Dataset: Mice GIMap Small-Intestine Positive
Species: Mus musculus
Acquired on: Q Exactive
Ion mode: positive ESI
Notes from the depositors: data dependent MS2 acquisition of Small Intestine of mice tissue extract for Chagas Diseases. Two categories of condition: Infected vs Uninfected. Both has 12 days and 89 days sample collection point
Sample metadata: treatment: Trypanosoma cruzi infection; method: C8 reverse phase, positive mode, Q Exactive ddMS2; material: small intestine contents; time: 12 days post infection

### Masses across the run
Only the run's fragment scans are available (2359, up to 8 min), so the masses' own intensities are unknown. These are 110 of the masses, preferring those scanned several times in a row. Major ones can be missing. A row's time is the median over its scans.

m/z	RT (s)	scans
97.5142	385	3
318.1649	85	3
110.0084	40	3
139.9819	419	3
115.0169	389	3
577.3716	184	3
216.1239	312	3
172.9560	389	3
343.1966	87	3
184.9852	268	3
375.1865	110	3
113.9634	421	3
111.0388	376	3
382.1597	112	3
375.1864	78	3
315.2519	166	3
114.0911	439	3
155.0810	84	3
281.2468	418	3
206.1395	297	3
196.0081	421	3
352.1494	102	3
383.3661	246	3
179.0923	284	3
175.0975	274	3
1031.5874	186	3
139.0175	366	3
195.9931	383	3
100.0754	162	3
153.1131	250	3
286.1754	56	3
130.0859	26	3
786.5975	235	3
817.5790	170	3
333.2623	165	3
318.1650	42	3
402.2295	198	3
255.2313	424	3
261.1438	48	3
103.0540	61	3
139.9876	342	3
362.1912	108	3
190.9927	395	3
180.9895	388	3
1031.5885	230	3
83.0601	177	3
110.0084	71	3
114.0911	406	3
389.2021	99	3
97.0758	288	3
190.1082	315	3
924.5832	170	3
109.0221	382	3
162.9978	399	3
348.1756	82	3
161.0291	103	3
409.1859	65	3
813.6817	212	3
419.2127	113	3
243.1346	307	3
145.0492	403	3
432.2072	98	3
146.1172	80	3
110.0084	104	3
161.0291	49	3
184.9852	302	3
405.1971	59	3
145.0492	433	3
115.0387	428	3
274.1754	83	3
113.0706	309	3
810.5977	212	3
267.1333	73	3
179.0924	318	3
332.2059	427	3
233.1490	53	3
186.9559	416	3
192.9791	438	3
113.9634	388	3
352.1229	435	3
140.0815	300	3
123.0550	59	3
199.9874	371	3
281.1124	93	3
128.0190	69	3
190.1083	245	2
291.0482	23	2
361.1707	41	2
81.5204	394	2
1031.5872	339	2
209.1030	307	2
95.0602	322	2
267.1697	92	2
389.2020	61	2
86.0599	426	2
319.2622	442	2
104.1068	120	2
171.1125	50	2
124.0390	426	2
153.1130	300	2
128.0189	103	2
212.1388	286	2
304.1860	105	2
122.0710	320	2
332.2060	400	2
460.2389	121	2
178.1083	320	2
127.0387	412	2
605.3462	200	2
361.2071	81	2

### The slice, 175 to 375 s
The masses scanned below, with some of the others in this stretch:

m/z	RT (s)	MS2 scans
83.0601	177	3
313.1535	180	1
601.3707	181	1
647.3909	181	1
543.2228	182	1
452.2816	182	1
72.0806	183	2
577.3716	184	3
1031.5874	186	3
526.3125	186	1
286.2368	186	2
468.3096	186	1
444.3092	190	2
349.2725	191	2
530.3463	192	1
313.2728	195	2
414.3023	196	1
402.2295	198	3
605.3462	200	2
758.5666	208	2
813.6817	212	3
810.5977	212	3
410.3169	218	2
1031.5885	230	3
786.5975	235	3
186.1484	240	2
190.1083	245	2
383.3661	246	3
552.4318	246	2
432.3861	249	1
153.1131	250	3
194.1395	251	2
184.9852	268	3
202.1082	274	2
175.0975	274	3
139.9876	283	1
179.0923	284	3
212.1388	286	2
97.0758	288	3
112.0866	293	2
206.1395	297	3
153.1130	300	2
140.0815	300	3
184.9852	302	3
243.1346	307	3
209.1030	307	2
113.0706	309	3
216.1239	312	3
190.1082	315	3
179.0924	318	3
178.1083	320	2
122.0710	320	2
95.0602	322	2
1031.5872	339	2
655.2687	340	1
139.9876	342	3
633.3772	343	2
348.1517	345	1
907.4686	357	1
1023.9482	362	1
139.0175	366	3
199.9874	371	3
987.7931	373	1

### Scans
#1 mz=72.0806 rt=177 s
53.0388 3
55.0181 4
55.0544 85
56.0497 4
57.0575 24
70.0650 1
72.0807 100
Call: Composition C4H10N+; not identified further. Confidence 1.00.
Fragment ions:
  72.0807 precursor
  56.0497 C3H6N+ (loss of CH4)
  55.0544 C4H7+ (loss of NH3)

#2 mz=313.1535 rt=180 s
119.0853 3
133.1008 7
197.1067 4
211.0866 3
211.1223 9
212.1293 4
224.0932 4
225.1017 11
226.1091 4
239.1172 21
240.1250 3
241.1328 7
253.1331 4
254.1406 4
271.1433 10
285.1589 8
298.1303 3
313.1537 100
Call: Neutral losses: CO to 285.1589, C2H2O to 271.1433, C2H4O2 to 253.1331. Ranked ion formulas (unconfirmed): C18H21N2O3+, score 0.86. The first would be C18H20N2O3 as [M+H]+. Under C18H21N2O3+: fragment formulas: 285.1589 C17H21N2O2+, 271.1433 C16H19N2O2+, 253.1331 C16H17N2O+, 241.1328 C15H17N2O+, 239.1172 C15H15N2O+, 225.1017 C14H13N2O+, 211.1223 C14H15N2+, 211.0866 C13H11N2O+, 197.1067 C13H13N2+, 133.1008 C10H13+, 119.0853 C9H11+. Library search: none.

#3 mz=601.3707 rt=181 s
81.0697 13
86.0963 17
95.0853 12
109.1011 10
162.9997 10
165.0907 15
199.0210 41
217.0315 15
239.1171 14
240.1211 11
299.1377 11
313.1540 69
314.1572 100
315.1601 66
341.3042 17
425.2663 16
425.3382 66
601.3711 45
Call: Neutral losses: C6H8O6 to 425.3382. Low-mass fragments fit 165.0907 C10H13O2+, 109.1011 C8H13+, 95.0853 C7H11+, 86.0963 C5H12N+, 81.0697 C6H9+. Commonly read as 86.0963 (leucine or isoleucine immonium), though other structures fit. Formula: undetermined. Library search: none.

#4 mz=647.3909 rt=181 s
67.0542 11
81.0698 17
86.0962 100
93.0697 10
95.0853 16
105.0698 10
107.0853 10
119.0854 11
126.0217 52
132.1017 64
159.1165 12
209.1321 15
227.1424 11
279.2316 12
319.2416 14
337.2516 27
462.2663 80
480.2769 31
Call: Low-mass fragments fit 159.1165 C12H15+, 132.1017 C6H14NO2+, 119.0854 C9H11+, 107.0853 C8H11+, 105.0698 C8H9+, 95.0853 C7H11+, 93.0697 C7H9+, 86.0962 C5H12N+, 81.0698 C6H9+, 67.0542 C5H7+. Commonly read as 86.0962 (leucine or isoleucine immonium), though other structures fit. Formula: undetermined. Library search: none.

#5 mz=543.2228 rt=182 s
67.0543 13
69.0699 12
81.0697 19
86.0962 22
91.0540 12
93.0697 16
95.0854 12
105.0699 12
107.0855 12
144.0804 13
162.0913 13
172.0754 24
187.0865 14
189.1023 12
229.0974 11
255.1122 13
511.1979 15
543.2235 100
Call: Best ion formula, uncertain: C30H31N4O6+. This scan alone may not settle the call. Confidence 0.88.
Fragment ions:
  543.2235 precursor
  511.1979 C29H27N4O5+ (loss of CH4O)
  255.1122 C15H15N2O2+
  229.0974 C13H13N2O2+
  189.1023 C11H13N2O+
  187.0865 C11H11N2O+
  172.0754 C11H10NO+
  162.0913 C10H12NO+
  144.0804 C10H10N+
  107.0855 C8H11+
  105.0699 C8H9+
  95.0854 C7H11+
  93.0697 C7H9+
  91.0540 C7H7+
  86.0962 C5H12N+
  81.0697 C6H9+
  69.0699 C5H9+
  67.0543 C5H7+

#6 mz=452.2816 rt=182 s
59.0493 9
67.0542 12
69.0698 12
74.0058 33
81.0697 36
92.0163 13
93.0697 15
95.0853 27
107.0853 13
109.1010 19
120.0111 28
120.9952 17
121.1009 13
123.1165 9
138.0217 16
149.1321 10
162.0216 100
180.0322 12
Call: Tentatively CC(=O)NC(CS(=O)CC=C(C)CCC=C(C)CCC=C(C)CCC=C(C)C)C(=O)O (C25H41NO4S, [M+H]+). Confidence 0.52.
Chance of each structure for C25H41NO4S [M+H]+:
  52% CC(=O)NC(CS(=O)CC=C(C)CCC=C(C)CCC=C(C)CCC=C(C)C)C(=O)O
  48% something else
Fragment ions:
  180.0322 C5H10NO4S+
  162.0216 C5H8NO3S+
  149.1321 C11H17+
  138.0217 C3H8NO3S+
  123.1165 C9H15+
  121.1009 C9H13+
  120.9952 C3H5O3S+
  120.0111 C3H6NO2S+
  109.1010 C8H13+
  107.0853 C8H11+
  95.0853 C7H11+
  93.0697 C7H9+
  92.0163 C2H6NOS+
  81.0697 C6H9+
  74.0058 C2H4NS+
  69.0698 C5H9+
  67.0542 C5H7+
  59.0493 C3H7O+

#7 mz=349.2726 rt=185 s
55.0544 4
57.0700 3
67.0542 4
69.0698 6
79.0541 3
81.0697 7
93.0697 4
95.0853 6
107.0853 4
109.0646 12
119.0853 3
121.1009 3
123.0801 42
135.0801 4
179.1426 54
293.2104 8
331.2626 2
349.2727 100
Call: [M+H]+ of C22H36O3; a weak lead is 12,15-Epoxy-13,14-dimethyleicosa-10,12,14-trienoic acid, CCCCCc1oc(C=CCCCCCCCCC(=O)O)c(C)c1C or something close to it. Confidence 0.55. Class: Fatty Acyls.
Fragment ions:
  349.2727 precursor
  331.2626 C22H35O2+ (loss of H2O)
  293.2104 C18H29O3+ (loss of C4H8)
  179.1426 C12H19O+
  135.0801 C9H11O+
  123.0801 C8H11O+
  121.1009 C9H13+
  119.0853 C9H11+
  109.0646 C7H9O+
  107.0853 C8H11+
  95.0853 C7H11+
  93.0697 C7H9+
  81.0697 C6H9+
  79.0541 C6H7+
  69.0698 C5H9+
  67.0542 C5H7+
  57.0700 C4H9+
  55.0544 C4H7+

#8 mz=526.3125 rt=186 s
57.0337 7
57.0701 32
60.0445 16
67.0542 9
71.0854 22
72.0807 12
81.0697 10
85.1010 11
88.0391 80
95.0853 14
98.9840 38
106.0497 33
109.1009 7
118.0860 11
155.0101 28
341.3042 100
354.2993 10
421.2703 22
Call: Tentatively the lipid LPS 18:0 (C24H48NO9P, [M+H]+). Confidence 0.69.
Fragment ions:
  421.2703 C21H42O6P+
  354.2993 C21H40NO3+
  341.3042 C21H41O3+
  155.0101 C3H8O5P+
  118.0860 C5H12NO2+
  109.1009 C8H13+
  106.0497 C3H8NO3+
  98.9840 H4O4P+
  95.0853 C7H11+
  88.0391 C3H6NO2+
  85.1010 C6H13+
  81.0697 C6H9+
  72.0807 C4H10N+
  71.0854 C5H11+
  67.0542 C5H7+
  60.0445 C2H6NO+
  57.0701 C4H9+
  57.0337 C3H5O+

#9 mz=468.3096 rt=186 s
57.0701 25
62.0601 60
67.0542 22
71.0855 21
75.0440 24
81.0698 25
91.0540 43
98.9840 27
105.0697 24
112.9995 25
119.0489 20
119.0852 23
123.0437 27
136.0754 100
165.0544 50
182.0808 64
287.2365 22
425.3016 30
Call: Tentatively the lipid FA 20:4 amide of tyrosine (C29H41NO4, [M+H]+). Confidence 0.63.
Fragment ions:
  287.2365 C20H31O+
  182.0808 C9H12NO3+
  165.0544 C9H9O3+
  136.0754 C8H10NO+
  123.0437 C7H7O2+
  119.0852 C9H11+
  119.0489 C8H7O+
  105.0697 C8H9+
  91.0540 C7H7+
  81.0698 C6H9+
  75.0440 C3H7O2+
  71.0855 C5H11+
  67.0542 C5H7+
  62.0601 C2H8NO+
  57.0701 C4H9+

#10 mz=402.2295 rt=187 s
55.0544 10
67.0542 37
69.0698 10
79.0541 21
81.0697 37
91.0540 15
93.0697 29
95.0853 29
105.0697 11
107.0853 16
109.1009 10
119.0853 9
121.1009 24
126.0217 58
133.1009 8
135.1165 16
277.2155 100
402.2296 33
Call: Tentatively the lipid FA 18:3;O amide of taurine (C20H35NO5S, [M+H]+). Confidence 0.61.
Fragment ions:
  402.2296 precursor
  277.2155 C18H29O2+
  135.1165 C10H15+
  133.1009 C10H13+
  126.0217 C2H8NO3S+
  121.1009 C9H13+
  119.0853 C9H11+
  109.1009 C8H13+
  107.0853 C8H11+
  105.0697 C8H9+
  95.0853 C7H11+
  93.0697 C7H9+
  91.0540 C7H7+
  81.0697 C6H9+
  79.0541 C6H7+
  69.0698 C5H9+
  67.0542 C5H7+
  55.0544 C4H7+

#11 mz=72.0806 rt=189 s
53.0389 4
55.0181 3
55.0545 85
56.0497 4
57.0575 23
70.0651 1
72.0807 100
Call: Composition C4H10N+; not identified further. Confidence 1.00.
Fragment ions:
  72.0807 precursor
  56.0497 C3H6N+ (loss of CH4)
  55.0545 C4H7+ (loss of NH3)

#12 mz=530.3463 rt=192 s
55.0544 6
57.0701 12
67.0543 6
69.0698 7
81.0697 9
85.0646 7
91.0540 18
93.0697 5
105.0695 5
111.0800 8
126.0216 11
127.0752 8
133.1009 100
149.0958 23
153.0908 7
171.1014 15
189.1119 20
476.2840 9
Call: C31H48NO6+; most likely C31H44O6 as [M+NH4]+. No structure assigned. Confidence 0.88. Class: Benzene and substituted derivatives.
Fragment ions:
  189.1119 C9H17O4+
  171.1014 C9H15O3+
  153.0908 C9H13O2+
  149.0958 C10H13O+
  133.1009 C10H13+
  127.0752 C7H11O2+
  111.0800 C7H11O+
  105.0695 C8H9+
  93.0697 C7H9+
  91.0540 C7H7+
  85.0646 C5H9O+
  81.0697 C6H9+
  69.0698 C5H9+
  67.0543 C5H7+
  57.0701 C4H9+
  55.0544 C4H7+

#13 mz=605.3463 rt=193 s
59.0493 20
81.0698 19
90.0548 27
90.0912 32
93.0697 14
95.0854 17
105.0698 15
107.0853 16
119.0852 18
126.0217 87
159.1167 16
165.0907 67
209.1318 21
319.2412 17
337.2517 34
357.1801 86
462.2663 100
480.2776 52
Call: Low-mass fragments fit 165.0907 C10H13O2+, 159.1167 C12H15+, 119.0852 C9H11+, 107.0853 C8H11+, 105.0698 C8H9+, 95.0854 C7H11+, 93.0697 C7H9+, 90.0912 C4H12NO+, 90.0548 C3H8NO2+, 81.0698 C6H9+, 59.0493 C3H7O+. Formula: undetermined. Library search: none.

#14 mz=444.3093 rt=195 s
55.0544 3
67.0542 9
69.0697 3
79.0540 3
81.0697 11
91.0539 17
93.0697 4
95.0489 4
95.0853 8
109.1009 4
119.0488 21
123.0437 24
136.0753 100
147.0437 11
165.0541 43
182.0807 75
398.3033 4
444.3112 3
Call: Tentatively the lipid FA 18:2 amide of tyrosine (C27H41NO4, [M+H]+). Confidence 0.59.
Fragment ions:
  444.3112 precursor
  398.3033 C26H40NO2+ (loss of CH2O2)
  182.0807 C9H12NO3+
  165.0541 C9H9O3+
  147.0437 C9H7O2+
  136.0753 C8H10NO+
  123.0437 C7H7O2+
  119.0488 C8H7O+
  95.0853 C7H11+
  93.0697 C7H9+
  91.0539 C7H7+
  81.0697 C6H9+
  67.0542 C5H7+

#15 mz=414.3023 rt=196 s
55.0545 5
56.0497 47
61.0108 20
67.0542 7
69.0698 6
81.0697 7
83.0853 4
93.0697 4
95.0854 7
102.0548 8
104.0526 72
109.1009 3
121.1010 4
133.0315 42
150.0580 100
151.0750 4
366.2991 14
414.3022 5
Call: Probably FA 18:1 amide of methionine, C23H43NO3S, as [M+H]+. Confidence 0.77.
Fragment ions:
  414.3022 precursor
  366.2991 C22H40NO3+ (loss of CH4S)
  150.0580 C5H12NO2S+
  133.0315 C5H9O2S+
  104.0526 C4H10NS+
  102.0548 C4H8NO2+
  95.0854 C7H11+
  93.0697 C7H9+
  81.0697 C6H9+
  69.0698 C5H9+
  67.0542 C5H7+
  61.0108 C2H5S+
  56.0497 C3H6N+
  55.0545 C4H7+

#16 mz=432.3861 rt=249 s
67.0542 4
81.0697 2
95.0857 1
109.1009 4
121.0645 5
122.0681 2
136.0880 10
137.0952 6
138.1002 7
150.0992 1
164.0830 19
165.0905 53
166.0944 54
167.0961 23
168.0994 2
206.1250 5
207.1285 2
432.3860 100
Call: Low-mass fragments fit 121.0645 C8H9O+, 109.1009 C8H13+, 67.0542 C5H7+. Formula: undetermined. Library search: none.

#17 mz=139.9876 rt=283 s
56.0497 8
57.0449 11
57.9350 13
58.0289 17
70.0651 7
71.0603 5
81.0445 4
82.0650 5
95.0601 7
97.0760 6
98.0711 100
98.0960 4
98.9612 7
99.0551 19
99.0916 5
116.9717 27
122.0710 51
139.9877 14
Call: Formula: undetermined. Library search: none.

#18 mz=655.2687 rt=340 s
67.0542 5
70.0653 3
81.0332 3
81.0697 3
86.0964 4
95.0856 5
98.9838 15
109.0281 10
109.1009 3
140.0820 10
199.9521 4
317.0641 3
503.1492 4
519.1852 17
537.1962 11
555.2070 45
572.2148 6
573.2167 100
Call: Low-mass fragments fit 140.0820 C6H10N3O+, 109.0281 C6H5O2+. Formula: undetermined. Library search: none.

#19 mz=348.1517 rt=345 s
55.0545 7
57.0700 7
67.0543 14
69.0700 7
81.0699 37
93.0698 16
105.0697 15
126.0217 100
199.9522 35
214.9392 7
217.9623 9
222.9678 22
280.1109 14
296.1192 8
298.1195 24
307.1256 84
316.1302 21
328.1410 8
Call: Low-mass fragments fit 105.0697 C8H9+, 93.0698 C7H9+, 81.0699 C6H9+, 69.0700 C5H9+, 67.0543 C5H7+, 57.0700 C4H9+, 55.0545 C4H7+. Formula: undetermined. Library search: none.

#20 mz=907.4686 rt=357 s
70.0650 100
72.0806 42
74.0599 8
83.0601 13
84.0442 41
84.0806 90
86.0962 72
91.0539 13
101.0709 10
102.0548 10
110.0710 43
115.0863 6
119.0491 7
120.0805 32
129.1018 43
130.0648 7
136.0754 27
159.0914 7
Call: Low-mass fragments fit 159.0914 C10H11N2+, 136.0754 C8H10NO+, 130.0648 C9H8N+, 129.1018 C6H13N2O+, 120.0805 C8H10N+, 115.0863 C5H11N2O+, 110.0710 C5H8N3+, 102.0548 C4H8NO2+, 101.0709 C4H9N2O+, 91.0539 C7H7+, 86.0962 C5H12N+, 84.0806 C5H10N+, 84.0442 C4H6NO+, 83.0601 C4H7N2+, 74.0599 C3H8NO+, 72.0806 C4H10N+, 70.0650 C4H8N+. Commonly read as 136.0754 (tyrosine immonium), 120.0805 (phenylalanine immonium), 110.0710 (histidine immonium), though other structures fit. Formula: undetermined. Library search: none.

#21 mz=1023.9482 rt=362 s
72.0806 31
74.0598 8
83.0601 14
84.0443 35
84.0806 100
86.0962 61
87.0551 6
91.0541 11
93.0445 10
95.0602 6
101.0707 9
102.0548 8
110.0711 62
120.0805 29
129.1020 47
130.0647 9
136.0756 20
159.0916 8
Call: Low-mass fragments fit 159.0916 C10H11N2+, 136.0756 C8H10NO+, 130.0647 C9H8N+, 129.1020 C6H13N2O+, 120.0805 C8H10N+, 110.0711 C5H8N3+, 102.0548 C4H8NO2+, 101.0707 C4H9N2O+, 95.0602 C5H7N2+, 93.0445 C5H5N2+, 91.0541 C7H7+, 87.0551 C3H7N2O+, 86.0962 C5H12N+, 84.0806 C5H10N+, 84.0443 C4H6NO+, 83.0601 C4H7N2+, 74.0598 C3H8NO+, 72.0806 C4H10N+. Commonly read as 136.0756 (tyrosine immonium), 120.0805 (phenylalanine immonium), 110.0711 (histidine immonium), though other structures fit. Formula: undetermined. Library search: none.

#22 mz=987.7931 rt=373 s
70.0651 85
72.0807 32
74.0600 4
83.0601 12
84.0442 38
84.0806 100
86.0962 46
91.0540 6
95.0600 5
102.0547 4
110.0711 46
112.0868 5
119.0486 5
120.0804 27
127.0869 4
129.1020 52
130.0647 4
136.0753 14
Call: Low-mass fragments fit 136.0753 C8H10NO+, 129.1020 C6H13N2O+, 120.0804 C8H10N+, 110.0711 C5H8N3+, 91.0540 C7H7+, 86.0962 C5H12N+, 84.0806 C5H10N+, 84.0442 C4H6NO+, 83.0601 C4H7N2+, 72.0807 C4H10N+, 70.0651 C4H8N+. Commonly read as 120.0804 (phenylalanine immonium), 110.0711 (histidine immonium), 86.0962 (leucine or isoleucine immonium), though other structures fit. Formula: undetermined. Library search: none.

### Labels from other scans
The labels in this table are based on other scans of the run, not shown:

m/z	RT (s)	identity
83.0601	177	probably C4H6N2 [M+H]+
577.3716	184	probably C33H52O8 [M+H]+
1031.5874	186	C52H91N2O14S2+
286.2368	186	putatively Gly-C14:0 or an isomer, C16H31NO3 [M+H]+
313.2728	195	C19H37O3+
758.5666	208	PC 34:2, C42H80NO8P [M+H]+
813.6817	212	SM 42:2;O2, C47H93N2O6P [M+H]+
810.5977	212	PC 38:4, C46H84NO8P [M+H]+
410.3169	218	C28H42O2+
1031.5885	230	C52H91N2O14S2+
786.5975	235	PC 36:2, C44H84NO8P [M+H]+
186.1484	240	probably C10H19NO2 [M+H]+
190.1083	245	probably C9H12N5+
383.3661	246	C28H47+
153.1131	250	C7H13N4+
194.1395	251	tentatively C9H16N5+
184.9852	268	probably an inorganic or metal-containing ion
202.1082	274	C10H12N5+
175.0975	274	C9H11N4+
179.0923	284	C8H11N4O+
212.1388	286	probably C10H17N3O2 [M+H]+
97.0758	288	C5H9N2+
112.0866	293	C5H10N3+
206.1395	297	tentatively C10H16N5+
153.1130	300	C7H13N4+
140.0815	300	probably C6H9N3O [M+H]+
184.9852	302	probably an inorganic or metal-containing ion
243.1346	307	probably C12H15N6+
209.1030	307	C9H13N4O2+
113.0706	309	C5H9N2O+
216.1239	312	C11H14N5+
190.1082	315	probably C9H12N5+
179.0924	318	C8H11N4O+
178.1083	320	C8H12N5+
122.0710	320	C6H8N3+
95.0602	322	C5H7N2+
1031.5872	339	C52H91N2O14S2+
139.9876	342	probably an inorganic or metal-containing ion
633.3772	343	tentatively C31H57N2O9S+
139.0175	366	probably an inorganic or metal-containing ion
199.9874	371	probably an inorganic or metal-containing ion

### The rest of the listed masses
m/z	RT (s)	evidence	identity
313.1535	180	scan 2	unknown
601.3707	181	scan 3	unknown
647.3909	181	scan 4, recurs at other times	unknown (perhaps background, or a peak's tail)
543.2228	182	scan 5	tentatively C30H31N4O6+
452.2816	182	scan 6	tentatively CC(=O)NC(CS(=O)CC=C(C)CCC=C(C)CCC=C(C)CCC=C(C)C)C(=O)O, C25H41NO4S [M+H]+
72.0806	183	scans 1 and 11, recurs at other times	C4H10N+ (perhaps background, or a peak's tail)
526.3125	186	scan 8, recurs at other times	tentatively LPS 18:0, C24H48NO9P [M+H]+ (perhaps background, or a peak's tail)
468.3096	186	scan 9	tentatively FA 20:4 amide of tyrosine, C29H41NO4 [M+H]+
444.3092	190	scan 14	tentatively FA 18:2 amide of tyrosine, C27H41NO4 [M+H]+
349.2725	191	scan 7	tentatively 12,15-Epoxy-13,14-dimethyleicosa-10,12,14-trienoic acid or an isomer, C22H36O3 [M+H]+
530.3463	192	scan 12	probably C31H44O6 [M+NH4]+
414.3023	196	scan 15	likely FA 18:1 amide of methionine, C23H43NO3S [M+H]+
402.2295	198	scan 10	tentatively FA 18:3;O amide of taurine, C20H35NO5S [M+H]+
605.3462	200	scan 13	unknown
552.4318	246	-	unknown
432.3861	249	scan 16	unknown
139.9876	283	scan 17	unknown
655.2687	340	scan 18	unknown
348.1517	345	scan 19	unknown
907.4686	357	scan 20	unknown
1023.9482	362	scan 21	unknown
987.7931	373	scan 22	unknown